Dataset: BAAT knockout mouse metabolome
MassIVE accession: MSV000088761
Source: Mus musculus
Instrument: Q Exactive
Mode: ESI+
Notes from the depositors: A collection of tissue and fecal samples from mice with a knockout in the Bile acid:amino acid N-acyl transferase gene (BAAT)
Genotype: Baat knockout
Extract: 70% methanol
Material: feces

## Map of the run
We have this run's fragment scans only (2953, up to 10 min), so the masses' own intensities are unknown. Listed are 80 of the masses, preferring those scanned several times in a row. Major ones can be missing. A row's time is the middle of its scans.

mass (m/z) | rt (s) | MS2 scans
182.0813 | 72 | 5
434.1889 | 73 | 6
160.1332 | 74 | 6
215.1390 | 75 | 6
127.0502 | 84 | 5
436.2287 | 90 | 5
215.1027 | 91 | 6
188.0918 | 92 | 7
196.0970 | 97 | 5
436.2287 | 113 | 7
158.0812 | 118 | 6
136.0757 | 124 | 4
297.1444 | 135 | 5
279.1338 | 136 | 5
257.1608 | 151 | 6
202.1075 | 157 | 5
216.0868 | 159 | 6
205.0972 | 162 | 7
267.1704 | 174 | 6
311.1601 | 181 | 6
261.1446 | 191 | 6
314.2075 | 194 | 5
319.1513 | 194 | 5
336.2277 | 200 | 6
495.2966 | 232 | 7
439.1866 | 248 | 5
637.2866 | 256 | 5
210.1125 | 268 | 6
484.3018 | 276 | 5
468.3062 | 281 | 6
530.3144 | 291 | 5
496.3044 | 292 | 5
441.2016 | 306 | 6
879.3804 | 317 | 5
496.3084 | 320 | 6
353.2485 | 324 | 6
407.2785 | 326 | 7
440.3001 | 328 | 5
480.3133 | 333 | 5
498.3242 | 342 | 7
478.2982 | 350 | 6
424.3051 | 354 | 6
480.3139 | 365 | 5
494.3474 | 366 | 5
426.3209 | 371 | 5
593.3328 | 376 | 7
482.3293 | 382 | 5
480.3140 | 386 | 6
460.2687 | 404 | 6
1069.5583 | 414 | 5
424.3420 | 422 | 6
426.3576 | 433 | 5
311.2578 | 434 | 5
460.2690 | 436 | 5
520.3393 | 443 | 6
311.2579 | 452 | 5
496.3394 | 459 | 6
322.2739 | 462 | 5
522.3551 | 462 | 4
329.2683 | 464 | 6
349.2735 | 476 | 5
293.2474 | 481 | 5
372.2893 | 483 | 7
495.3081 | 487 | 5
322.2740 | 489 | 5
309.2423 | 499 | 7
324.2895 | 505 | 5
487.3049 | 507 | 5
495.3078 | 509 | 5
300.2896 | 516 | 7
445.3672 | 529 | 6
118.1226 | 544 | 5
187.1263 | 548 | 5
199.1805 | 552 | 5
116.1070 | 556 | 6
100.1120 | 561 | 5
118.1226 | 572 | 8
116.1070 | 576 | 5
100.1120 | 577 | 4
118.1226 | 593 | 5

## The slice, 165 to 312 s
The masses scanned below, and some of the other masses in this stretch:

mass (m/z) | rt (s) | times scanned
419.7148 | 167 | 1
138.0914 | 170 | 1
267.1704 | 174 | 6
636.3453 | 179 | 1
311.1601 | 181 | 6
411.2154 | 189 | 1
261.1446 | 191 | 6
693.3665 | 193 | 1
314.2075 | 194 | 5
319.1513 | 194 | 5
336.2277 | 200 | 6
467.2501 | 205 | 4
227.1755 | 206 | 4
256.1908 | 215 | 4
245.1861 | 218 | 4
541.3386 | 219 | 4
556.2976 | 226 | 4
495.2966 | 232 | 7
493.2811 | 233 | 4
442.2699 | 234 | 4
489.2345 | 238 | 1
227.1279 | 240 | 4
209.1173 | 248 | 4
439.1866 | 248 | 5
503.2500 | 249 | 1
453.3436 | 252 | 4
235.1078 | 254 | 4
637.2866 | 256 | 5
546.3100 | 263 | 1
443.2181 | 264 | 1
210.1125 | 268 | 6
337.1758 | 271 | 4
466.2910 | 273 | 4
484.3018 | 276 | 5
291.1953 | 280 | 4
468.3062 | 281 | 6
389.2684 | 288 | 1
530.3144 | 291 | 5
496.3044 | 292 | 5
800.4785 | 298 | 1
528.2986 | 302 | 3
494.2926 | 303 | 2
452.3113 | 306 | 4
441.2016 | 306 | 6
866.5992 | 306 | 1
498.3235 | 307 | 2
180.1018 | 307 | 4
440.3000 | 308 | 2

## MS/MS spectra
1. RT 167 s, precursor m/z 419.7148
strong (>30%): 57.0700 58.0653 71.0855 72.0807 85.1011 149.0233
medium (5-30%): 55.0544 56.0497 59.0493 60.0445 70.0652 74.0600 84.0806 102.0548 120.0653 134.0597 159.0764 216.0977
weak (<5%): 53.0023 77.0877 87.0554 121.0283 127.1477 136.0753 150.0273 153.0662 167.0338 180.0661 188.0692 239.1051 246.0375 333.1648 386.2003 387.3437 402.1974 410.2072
Low-mass fragments fit 159.0764 C6H11N2O3+, 120.0653 C4H10NO3+, 102.0548 C4H8NO2+, 85.1011 C6H13+, 84.0806 C5H10N+, 74.0600 C3H8NO+, 72.0807 C4H10N+, 71.0855 C5H11+, 70.0652 C4H8N+, 60.0445 C2H6NO+, 59.0493 C3H7O+, 58.0653 C3H8N+, 57.0700 C4H9+, 56.0497 C3H6N+, 55.0544 C4H7+. No confident formula. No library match.

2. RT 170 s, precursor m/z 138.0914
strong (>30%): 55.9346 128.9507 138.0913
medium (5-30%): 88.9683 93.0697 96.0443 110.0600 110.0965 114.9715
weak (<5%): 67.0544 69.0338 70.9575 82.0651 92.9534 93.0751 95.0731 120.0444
C8H12NO+; most likely C8H11NO as [M+H]+. No structure assigned. Much of the strong signal is not assigned to this ion.

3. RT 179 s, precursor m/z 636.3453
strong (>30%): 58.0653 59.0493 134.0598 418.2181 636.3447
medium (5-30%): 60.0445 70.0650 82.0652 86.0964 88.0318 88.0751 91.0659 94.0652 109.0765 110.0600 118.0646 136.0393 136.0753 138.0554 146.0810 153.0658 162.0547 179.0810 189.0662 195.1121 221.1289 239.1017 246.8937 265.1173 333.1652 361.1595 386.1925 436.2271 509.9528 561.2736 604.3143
Low-mass fragments fit 153.0658 C7H9N2O2+, 146.0810 C6H12NO3+, 138.0554 C7H8NO2+, 136.0753 C8H10NO+, 118.0646 C8H8N+, 110.0600 C6H8NO+, 94.0652 C6H8N+, 88.0751 C4H10NO+, 86.0964 C5H12N+, 82.0652 C5H8N+, 70.0650 C4H8N+, 60.0445 C2H6NO+, 59.0493 C3H7O+, 58.0653 C3H8N+. Often a marker: 86.0964 (leucine or isoleucine immonium); isomers are possible. No confident formula. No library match.

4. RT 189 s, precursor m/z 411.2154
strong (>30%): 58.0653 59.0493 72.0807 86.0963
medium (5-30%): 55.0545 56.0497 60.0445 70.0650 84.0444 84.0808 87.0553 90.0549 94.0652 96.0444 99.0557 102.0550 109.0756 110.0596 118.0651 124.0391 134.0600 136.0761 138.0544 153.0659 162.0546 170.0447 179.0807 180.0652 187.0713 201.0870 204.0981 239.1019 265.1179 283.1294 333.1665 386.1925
Low-mass fragments fit 170.0447 C7H8NO4+, 153.0659 C7H9N2O2+, 136.0761 C8H10NO+, 124.0391 C6H6NO2+, 118.0651 C8H8N+, 110.0596 C6H8NO+, 109.0756 C6H9N2+, 102.0550 C4H8NO2+, 99.0557 C4H7N2O+, 96.0444 C5H6NO+, 94.0652 C6H8N+, 90.0549 C3H8NO2+, 87.0553 C3H7N2O+, 86.0963 C5H12N+, 84.0808 C5H10N+, 84.0444 C4H6NO+, 72.0807 C4H10N+, 70.0650 C4H8N+, 60.0445 C2H6NO+, 59.0493 C3H7O+, 58.0653 C3H8N+, 56.0497 C3H6N+, 55.0545 C4H7+. Often a marker: 86.0963 (leucine or isoleucine immonium), 84.0808 (lysine or pipecolate immonium), 84.0444 (glutamate or glutamine fragment); isomers are possible. Ranked ion formulas (unconfirmed): C17H35N2O7S+ 0.10. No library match.

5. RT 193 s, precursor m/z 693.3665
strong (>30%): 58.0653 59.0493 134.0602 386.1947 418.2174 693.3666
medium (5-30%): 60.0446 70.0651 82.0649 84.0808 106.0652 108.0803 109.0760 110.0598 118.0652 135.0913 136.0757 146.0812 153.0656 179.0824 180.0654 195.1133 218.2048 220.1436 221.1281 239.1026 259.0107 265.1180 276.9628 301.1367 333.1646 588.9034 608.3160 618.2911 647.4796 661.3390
Low-mass fragments fit 153.0656 C7H9N2O2+, 146.0812 C6H12NO3+, 136.0757 C8H10NO+, 135.0913 C8H11N2+, 118.0652 C8H8N+, 110.0598 C6H8NO+, 109.0760 C6H9N2+, 108.0803 C7H10N+, 106.0652 C7H8N+, 84.0808 C5H10N+, 82.0649 C5H8N+, 70.0651 C4H8N+, 60.0446 C2H6NO+, 59.0493 C3H7O+, 58.0653 C3H8N+. No confident formula. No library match.

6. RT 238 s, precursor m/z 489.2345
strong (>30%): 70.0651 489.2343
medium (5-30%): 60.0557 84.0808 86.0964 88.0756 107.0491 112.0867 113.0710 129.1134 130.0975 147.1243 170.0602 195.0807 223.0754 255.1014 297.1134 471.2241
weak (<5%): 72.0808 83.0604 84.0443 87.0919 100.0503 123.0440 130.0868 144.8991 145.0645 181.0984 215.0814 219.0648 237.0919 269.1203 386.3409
C24H33N4O7+; most likely C24H32N4O7 as [M+H]+. No structure assigned. Estimated probability 0.85.
Peak formulas, by exact mass: 489.2343 C24H33N4O7+ (precursor); 471.2241 C24H31N4O6+ loss of H2O; 255.1014 C16H15O3+; 223.0754 C15H11O2+; 219.0648 C12H11O4+; 215.0814 C12H11N2O2+; 195.0807 C14H11O+; 170.0602 C11H8NO+; 147.1243 C5H15N4O+; 145.0645 C10H9O+; 130.0975 C5H12N3O+; 130.0868 C6H12NO2+; 129.1134 C5H13N4+; 123.0440 C7H7O2+; 113.0710 C5H9N2O+; 112.0867 C5H10N3+; 107.0491 C7H7O+; 100.0503 C3H6N3O+; 88.0756 C4H10NO+; 87.0919 C4H11N2+; 86.0964 C5H12N+; 84.0808 C5H10N+; 83.0604 C4H7N2+; 72.0808 C4H10N+; 70.0651 C4H8N+

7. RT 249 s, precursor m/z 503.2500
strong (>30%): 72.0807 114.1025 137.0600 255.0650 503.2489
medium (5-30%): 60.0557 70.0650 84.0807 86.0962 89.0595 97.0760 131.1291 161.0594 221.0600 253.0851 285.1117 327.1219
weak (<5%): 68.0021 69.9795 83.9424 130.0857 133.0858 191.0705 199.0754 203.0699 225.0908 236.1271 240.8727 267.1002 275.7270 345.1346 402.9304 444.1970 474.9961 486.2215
C25H35N4O7+; most likely C25H34N4O7 as [M+H]+. No structure assigned. A better scan would help confirm this. Estimated probability 0.89.
Peak formulas, by exact mass: 503.2489 C25H35N4O7+ (precursor); 486.2215 C25H32N3O7+ loss of NH3; 345.1346 C22H19NO3+•; 327.1219 C19H19O5+; 285.1117 C17H17O4+; 255.0650 C15H11O4+; 253.0851 C16H13O3+; 236.1271 C13H18NO3+; 225.0908 C15H13O2+; 221.0600 C15H9O2+; 203.0699 C12H11O3+; 199.0754 C13H11O2+; 191.0705 C11H11O3+; 161.0594 C10H9O2+; 137.0600 C8H9O2+; 131.1291 C5H15N4+; 130.0857 C6H12NO2+; 114.1025 C5H12N3+; 97.0760 C5H9N2+; 86.0962 C5H12N+; 84.0807 C5H10N+; 72.0807 C4H10N+; 70.0650 C4H8N+

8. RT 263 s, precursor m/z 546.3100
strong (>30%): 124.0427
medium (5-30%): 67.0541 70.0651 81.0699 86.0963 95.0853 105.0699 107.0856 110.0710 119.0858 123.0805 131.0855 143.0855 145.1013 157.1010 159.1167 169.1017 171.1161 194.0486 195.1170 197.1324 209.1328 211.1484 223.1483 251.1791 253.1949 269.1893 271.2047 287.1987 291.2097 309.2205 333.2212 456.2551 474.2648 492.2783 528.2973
Mass differences fit 3 H2O to 492.2783. Ranked ion formulas (unconfirmed): C27H48NO8S+ 0.60. Top candidate: [M+H]+ of C27H47NO8S. Assuming C27H48NO8S+: fragment formulas: 528.2973 C27H46NO7S+, 492.2783 C27H42NO5S+, 456.2551 C27H38NO3S+, 333.2212 C24H29O+, 291.2097 C22H27+, 271.2047 C19H27O+, 269.1893 C19H25O+, 253.1949 C19H25+, 251.1791 C19H23+, 223.1483 C17H19+, 211.1484 C16H19+, 209.1328 C16H17+, 197.1324 C15H17+, 195.1170 C15H15+, 194.0486 C6H12NO4S+, 171.1161 C13H15+, 169.1017 C13H13+, 159.1167 C12H15+, 157.1010 C12H13+, 145.1013 C11H13+, 143.0855 C11H11+, 131.0855 C10H11+, 124.0427 C3H10NO2S+, 123.0805 C8H11O+, 119.0858 C9H11+, 107.0856 C8H11+, 105.0699 C8H9+, 95.0853 C7H11+, 86.0963 C5H12N+, 81.0699 C6H9+, 70.0651 C4H8N+, 67.0541 C5H7+. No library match.

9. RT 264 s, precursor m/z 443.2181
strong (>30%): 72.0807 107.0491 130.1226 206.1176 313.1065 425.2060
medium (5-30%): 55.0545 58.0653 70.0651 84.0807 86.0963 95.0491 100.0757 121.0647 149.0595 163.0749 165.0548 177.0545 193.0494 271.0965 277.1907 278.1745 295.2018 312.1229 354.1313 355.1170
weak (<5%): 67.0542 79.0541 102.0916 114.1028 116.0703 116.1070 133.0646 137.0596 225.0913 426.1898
Ranked ion formulas (unconfirmed): C24H31N2O6+ 0.84. Assuming C24H31N2O6+: fragment formulas: 425.2060 C24H29N2O5+, 355.1170 C20H19O6+, 313.1065 C18H17O5+, 312.1229 C18H18NO4+, 295.2018 C16H27N2O3+, 278.1745 C16H24NO3+, 277.1907 C16H25N2O2+, 271.0965 C16H15O4+, 206.1176 C12H16NO2+, 193.0494 C10H9O4+, 177.0545 C10H9O3+, 165.0548 C9H9O3+, 163.0749 C10H11O2+, 149.0595 C9H9O2+, 130.1226 C7H16NO+, 121.0647 C8H9O+, 116.1070 C6H14NO+, 107.0491 C7H7O+, 100.0757 C5H10NO+, 95.0491 C6H7O+, 86.0963 C5H12N+, 84.0807 C5H10N+, 79.0541 C6H7+, 72.0807 C4H10N+, 70.0651 C4H8N+, 58.0653 C3H8N+, 55.0545 C4H7+. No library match.

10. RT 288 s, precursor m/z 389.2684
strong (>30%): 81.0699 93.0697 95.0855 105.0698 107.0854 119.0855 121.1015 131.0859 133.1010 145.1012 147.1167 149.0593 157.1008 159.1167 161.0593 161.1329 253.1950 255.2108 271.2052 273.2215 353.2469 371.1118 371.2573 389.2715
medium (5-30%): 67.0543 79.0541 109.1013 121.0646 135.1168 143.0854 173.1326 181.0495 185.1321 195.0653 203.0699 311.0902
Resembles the [M+H]+ spectrum of Bufalin (CC12CCC(O)CC1CCC1C2CCC2(C)C(c3ccc(=O)oc3)CCC12O, m/z 387.2530); the precursor differs by +H2. Ion C24H37O4+, neutral C24H36O4. The link is tentative.
Peak formulas, by exact mass: 389.2715 C24H37O4+ (precursor); 371.2573 C24H35O3+ loss of H2O; 353.2469 C24H33O2+ loss of 2 H2O; 255.2108 C19H27+; 185.1321 C14H17+; 173.1326 C13H17+; 161.1329 C12H17+; 159.1167 C12H15+; 157.1008 C12H13+; 147.1167 C11H15+; 145.1012 C11H13+; 143.0854 C11H11+; 135.1168 C10H15+; 133.1010 C10H13+; 131.0859 C10H11+; 121.1015 C9H13+; 121.0646 C8H9O+; 119.0855 C9H11+; 109.1013 C8H13+; 107.0854 C8H11+; 105.0698 C8H9+; 95.0855 C7H11+; 93.0697 C7H9+; 81.0699 C6H9+; 79.0541 C6H7+; 67.0543 C5H7+

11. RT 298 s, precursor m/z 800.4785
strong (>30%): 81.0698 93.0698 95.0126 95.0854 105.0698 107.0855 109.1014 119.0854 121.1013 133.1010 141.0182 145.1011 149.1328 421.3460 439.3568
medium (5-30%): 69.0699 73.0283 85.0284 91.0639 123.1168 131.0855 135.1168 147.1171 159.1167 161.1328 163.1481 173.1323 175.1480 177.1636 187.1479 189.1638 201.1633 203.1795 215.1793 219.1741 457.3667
C41H70NO14+; most likely C41H66O14 as [M+NH4]+. No structure assigned. Estimated probability 0.99.
Peak formulas, by exact mass: 457.3667 C30H49O3+; 439.3568 C30H47O2+; 421.3460 C30H45O+; 219.1741 C15H23O+; 215.1793 C16H23+; 203.1795 C15H23+; 201.1633 C15H21+; 189.1638 C14H21+; 187.1479 C14H19+; 177.1636 C13H21+; 175.1480 C13H19+; 173.1323 C13H17+; 163.1481 C12H19+; 161.1328 C12H17+; 159.1167 C12H15+; 149.1328 C11H17+; 147.1171 C11H15+; 145.1011 C11H13+; 141.0182 C6H5O4+; 135.1168 C10H15+; 133.1010 C10H13+; 131.0855 C10H11+; 123.1168 C9H15+; 121.1013 C9H13+; 119.0854 C9H11+; 109.1014 C8H13+; 107.0855 C8H11+; 105.0698 C8H9+; 95.0854 C7H11+; 95.0126 C5H3O2+; 93.0698 C7H9+; 85.0284 C4H5O2+; 81.0698 C6H9+; 73.0283 C3H5O2+; 69.0699 C5H9+

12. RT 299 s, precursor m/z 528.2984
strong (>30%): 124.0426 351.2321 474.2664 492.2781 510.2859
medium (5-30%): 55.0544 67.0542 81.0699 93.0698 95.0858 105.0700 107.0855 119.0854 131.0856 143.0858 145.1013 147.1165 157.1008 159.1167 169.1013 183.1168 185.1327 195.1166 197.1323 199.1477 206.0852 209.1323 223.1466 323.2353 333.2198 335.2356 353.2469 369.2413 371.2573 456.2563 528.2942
C27H46NO7S+; most likely C27H45NO7S as [M+H]+. No structure assigned. Estimated probability 0.83.
Peak formulas, by exact mass: 528.2942 C27H46NO7S+ (precursor); 492.2781 C27H42NO5S+ loss of 2 H2O; 474.2664 C27H40NO4S+ loss of 3 H2O; 456.2563 C27H38NO3S+; 371.2573 C24H35O3+; 369.2413 C24H33O3+; 353.2469 C24H33O2+; 351.2321 C24H31O2+; 335.2356 C24H31O+; 209.1323 C16H17+; 206.0852 C8H16NO3S+; 199.1477 C15H19+; 197.1323 C15H17+; 195.1166 C15H15+; 185.1327 C14H17+; 183.1168 C14H15+; 169.1013 C13H13+; 159.1167 C12H15+; 157.1008 C12H13+; 147.1165 C11H15+; 145.1013 C11H13+; 143.0858 C11H11+; 131.0856 C10H11+; 124.0426 C3H10NO2S+; 119.0854 C9H11+; 107.0855 C8H11+; 105.0700 C8H9+; 95.0858 C7H11+; 93.0698 C7H9+; 81.0699 C6H9+; 67.0542 C5H7+; 55.0544 C4H7+

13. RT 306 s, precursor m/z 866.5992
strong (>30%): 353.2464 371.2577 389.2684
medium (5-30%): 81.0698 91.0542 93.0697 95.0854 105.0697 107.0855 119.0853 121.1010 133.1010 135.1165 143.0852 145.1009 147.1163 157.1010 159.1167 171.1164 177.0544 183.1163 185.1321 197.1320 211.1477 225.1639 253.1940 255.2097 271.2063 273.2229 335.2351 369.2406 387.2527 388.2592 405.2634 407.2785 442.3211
Ion formula C48H84NO12+; adduct and structure open. Another ion of the same compound would help confirm this. Estimated probability 0.95.
Peak formulas, by exact mass: 407.2785 C24H39O5+; 405.2634 C24H37O5+; 389.2684 C24H37O4+; 387.2527 C24H35O4+; 371.2577 C24H35O3+; 353.2464 C24H33O2+; 271.2063 C19H27O+; 255.2097 C19H27+; 253.1940 C19H25+; 225.1639 C17H21+; 211.1477 C16H19+; 197.1320 C15H17+; 185.1321 C14H17+; 183.1163 C14H15+; 177.0544 C10H9O3+; 171.1164 C13H15+; 159.1167 C12H15+; 157.1010 C12H13+; 147.1163 C11H15+; 145.1009 C11H13+; 143.0852 C11H11+; 135.1165 C10H15+; 133.1010 C10H13+; 121.1010 C9H13+; 119.0853 C9H11+; 107.0855 C8H11+; 105.0697 C8H9+; 95.0854 C7H11+; 93.0697 C7H9+; 91.0542 C7H7+; 81.0698 C6H9+

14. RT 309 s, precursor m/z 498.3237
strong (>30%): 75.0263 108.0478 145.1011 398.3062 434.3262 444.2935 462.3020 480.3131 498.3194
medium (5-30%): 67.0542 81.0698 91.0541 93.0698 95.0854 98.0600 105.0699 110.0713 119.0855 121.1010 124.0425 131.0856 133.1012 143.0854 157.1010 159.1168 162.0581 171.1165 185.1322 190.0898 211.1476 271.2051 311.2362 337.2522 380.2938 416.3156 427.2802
Mass differences fit H2O to 480.3131, 2 H2O to 462.3020. Ranked ion formulas (unconfirmed): C27H48NO5S+ 0.86. Top candidate: [M+H]+ of C27H47NO5S. Assuming C27H48NO5S+: assigned product ions: 480.3131 C27H46NO4S+, 462.3020 C27H44NO3S+, 444.2935 C27H42NO2S+, 434.3262 C26H44NO4+, 416.3156 C26H42NO3+, 398.3062 C26H40NO2+, 380.2938 C26H38NO+, 337.2522 C24H33O+, 271.2051 C19H27O+, 211.1476 C16H19+, 190.0898 C8H16NO2S+, 185.1322 C14H17+, 171.1165 C13H15+, 162.0581 C6H12NO2S+, 159.1168 C12H15+, 157.1010 C12H13+, 145.1011 C11H13+, 143.0854 C11H11+, 133.1012 C10H13+, 131.0856 C10H11+, 124.0425 C3H10NO2S+, 121.1010 C9H13+, 119.0855 C9H11+, 108.0478 C3H10NOS+, 105.0699 C8H9+, 98.0600 C5H8NO+, 95.0854 C7H11+, 93.0698 C7H9+, 91.0541 C7H7+, 81.0698 C6H9+, 75.0263 C3H7S+, 67.0542 C5H7+. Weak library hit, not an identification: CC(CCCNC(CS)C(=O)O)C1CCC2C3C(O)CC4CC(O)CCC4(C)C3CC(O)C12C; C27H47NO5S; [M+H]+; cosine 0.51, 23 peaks.

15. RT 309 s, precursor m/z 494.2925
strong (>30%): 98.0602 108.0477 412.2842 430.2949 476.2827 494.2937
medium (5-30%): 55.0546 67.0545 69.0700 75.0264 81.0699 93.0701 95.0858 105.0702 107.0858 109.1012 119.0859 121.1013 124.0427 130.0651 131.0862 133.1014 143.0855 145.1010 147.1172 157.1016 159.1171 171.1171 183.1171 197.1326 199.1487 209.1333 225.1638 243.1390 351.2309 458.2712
Ion formula probably C27H44NO5S+. Estimated probability 0.86.
Peak formulas, by exact mass: 494.2937 C27H44NO5S+ (precursor); 476.2827 C27H42NO4S+ loss of H2O; 458.2712 C27H40NO3S+ loss of 2 H2O; 430.2949 C26H40NO4+ loss of CH4OS; 412.2842 C26H38NO3+; 351.2309 C24H31O2+; 225.1638 C17H21+; 209.1333 C16H17+; 199.1487 C15H19+; 197.1326 C15H17+; 183.1171 C14H15+; 171.1171 C13H15+; 159.1171 C12H15+; 157.1016 C12H13+; 147.1172 C11H15+; 145.1010 C11H13+; 143.0855 C11H11+; 133.1014 C10H13+; 131.0862 C10H11+; 130.0651 C9H8N+; 124.0427 C3H10NO2S+; 121.1013 C9H13+; 119.0859 C9H11+; 109.1012 C8H13+; 108.0477 C3H10NOS+; 107.0858 C8H11+; 105.0702 C8H9+; 98.0602 C5H8NO+; 95.0858 C7H11+; 93.0701 C7H9+; 81.0699 C6H9+; 75.0264 C3H7S+; 69.0700 C5H9+; 67.0545 C5H7+; 55.0546 C4H7+

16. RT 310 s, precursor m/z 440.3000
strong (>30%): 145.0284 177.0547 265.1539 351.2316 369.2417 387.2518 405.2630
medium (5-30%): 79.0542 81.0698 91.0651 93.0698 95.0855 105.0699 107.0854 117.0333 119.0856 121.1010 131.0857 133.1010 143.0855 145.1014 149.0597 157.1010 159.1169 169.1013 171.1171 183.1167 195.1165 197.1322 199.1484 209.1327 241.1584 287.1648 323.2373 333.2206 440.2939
C24H42NO6+; most likely C24H38O6 as [M+NH4]+. No structure assigned. A better scan would help confirm this. Estimated probability 0.85.
Structure candidates for C24H38O6 [M+NH4]+, most likely first: CC(C=CC(=O)O)C1CCC2C3C(O)C(O)C4CC(O)CCC4(C)C3CC(O)C12C (0.12); CC(CCC(=O)O)C1CCC2C3C(O)CC4CC(=O)C(O)CC4(C)C3CC(O)C12C (0.04); CC(CCC(=O)O)C1CCC2C3C(O)CC4CC(O)CCC4(C)C3(O)CC(=O)C12C (0.04); CC(CCC(=O)O)C1CCC2C3C(O)CC4CC(O)CCC4(C)C3C(O)C(=O)C12C (0.03); Monoketocholic acid, CC(CCC(=O)O)C1CCC2C3C(O)CC4CC(O)CC(=O)C4(C)C3CC(O)C12C (0.03); something else (0.74)
Peak formulas, by exact mass: 405.2630 C24H37O5+ loss of H2O + NH3; 387.2518 C24H35O4+ loss of 2 H2O + NH3; 369.2417 C24H33O3+; 351.2316 C24H31O2+; 323.2373 C23H31O+; 241.1584 C17H21O+; 209.1327 C16H17+; 199.1484 C15H19+; 197.1322 C15H17+; 195.1165 C15H15+; 183.1167 C14H15+; 177.0547 C10H9O3+; 171.1171 C13H15+; 169.1013 C13H13+; 159.1169 C12H15+; 157.1010 C12H13+; 149.0597 C9H9O2+; 145.1014 C11H13+; 145.0284 C9H5O2+; 143.0855 C11H11+; 133.1010 C10H13+; 131.0857 C10H11+; 121.1010 C9H13+; 119.0856 C9H11+; 117.0333 C8H5O+; 107.0854 C8H11+; 105.0699 C8H9+; 95.0855 C7H11+; 93.0698 C7H9+; 81.0698 C6H9+; 79.0542 C6H7+

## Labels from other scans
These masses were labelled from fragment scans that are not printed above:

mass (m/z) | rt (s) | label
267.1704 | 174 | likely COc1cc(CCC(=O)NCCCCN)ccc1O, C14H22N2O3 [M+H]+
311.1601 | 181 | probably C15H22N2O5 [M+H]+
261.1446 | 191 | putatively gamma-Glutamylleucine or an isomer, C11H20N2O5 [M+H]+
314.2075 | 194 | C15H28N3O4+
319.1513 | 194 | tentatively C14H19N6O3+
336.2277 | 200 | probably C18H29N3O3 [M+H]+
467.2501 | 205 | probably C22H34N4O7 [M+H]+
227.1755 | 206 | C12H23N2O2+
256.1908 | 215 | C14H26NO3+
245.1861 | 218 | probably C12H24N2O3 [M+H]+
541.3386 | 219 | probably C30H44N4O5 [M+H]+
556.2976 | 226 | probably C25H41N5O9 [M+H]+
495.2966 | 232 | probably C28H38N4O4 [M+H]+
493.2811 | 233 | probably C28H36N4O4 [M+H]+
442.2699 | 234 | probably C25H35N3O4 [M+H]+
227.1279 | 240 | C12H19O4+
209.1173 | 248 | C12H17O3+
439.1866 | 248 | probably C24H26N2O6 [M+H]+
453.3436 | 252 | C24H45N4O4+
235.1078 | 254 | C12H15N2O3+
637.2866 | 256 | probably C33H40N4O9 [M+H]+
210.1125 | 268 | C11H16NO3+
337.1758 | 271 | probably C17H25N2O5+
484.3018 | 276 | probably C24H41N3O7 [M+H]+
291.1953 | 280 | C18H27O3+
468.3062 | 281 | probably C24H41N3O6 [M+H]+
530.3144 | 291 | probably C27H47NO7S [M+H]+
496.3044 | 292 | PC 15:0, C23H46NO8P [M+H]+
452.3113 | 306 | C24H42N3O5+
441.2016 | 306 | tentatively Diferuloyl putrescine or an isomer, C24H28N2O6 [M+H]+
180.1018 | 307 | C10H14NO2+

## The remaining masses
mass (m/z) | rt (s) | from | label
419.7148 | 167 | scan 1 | no label
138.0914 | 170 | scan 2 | probably C8H11NO [M+H]+ (the spectrum may be mixed)
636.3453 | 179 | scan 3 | no label
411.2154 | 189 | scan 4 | no label
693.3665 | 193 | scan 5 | no label
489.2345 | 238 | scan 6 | probably C24H32N4O7 [M+H]+
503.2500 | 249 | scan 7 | probably C25H34N4O7 [M+H]+
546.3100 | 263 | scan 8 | no label
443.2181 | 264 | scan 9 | no label
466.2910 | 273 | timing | probably [M+H-H2O]+ of the molecule that gives 484.3018 (C24H41N3O7)
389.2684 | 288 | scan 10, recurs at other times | probably C24H36O4 [M+H]+ (perhaps background, or a peak's tail)
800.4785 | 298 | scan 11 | probably C41H66O14 [M+NH4]+
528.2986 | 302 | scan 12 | probably C27H45NO7S [M+H]+
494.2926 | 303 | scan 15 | tentatively C27H44NO5S+
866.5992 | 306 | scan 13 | probably C48H84NO12+
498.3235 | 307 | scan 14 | no label
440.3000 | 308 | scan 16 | probably C24H38O6 [M+NH4]+

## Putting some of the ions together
- At 276 s, 2 masses probably come from one molecule, C24H41N3O7: 484.3018 [M+H]+ and 466.2910 [M+H-H2O]+.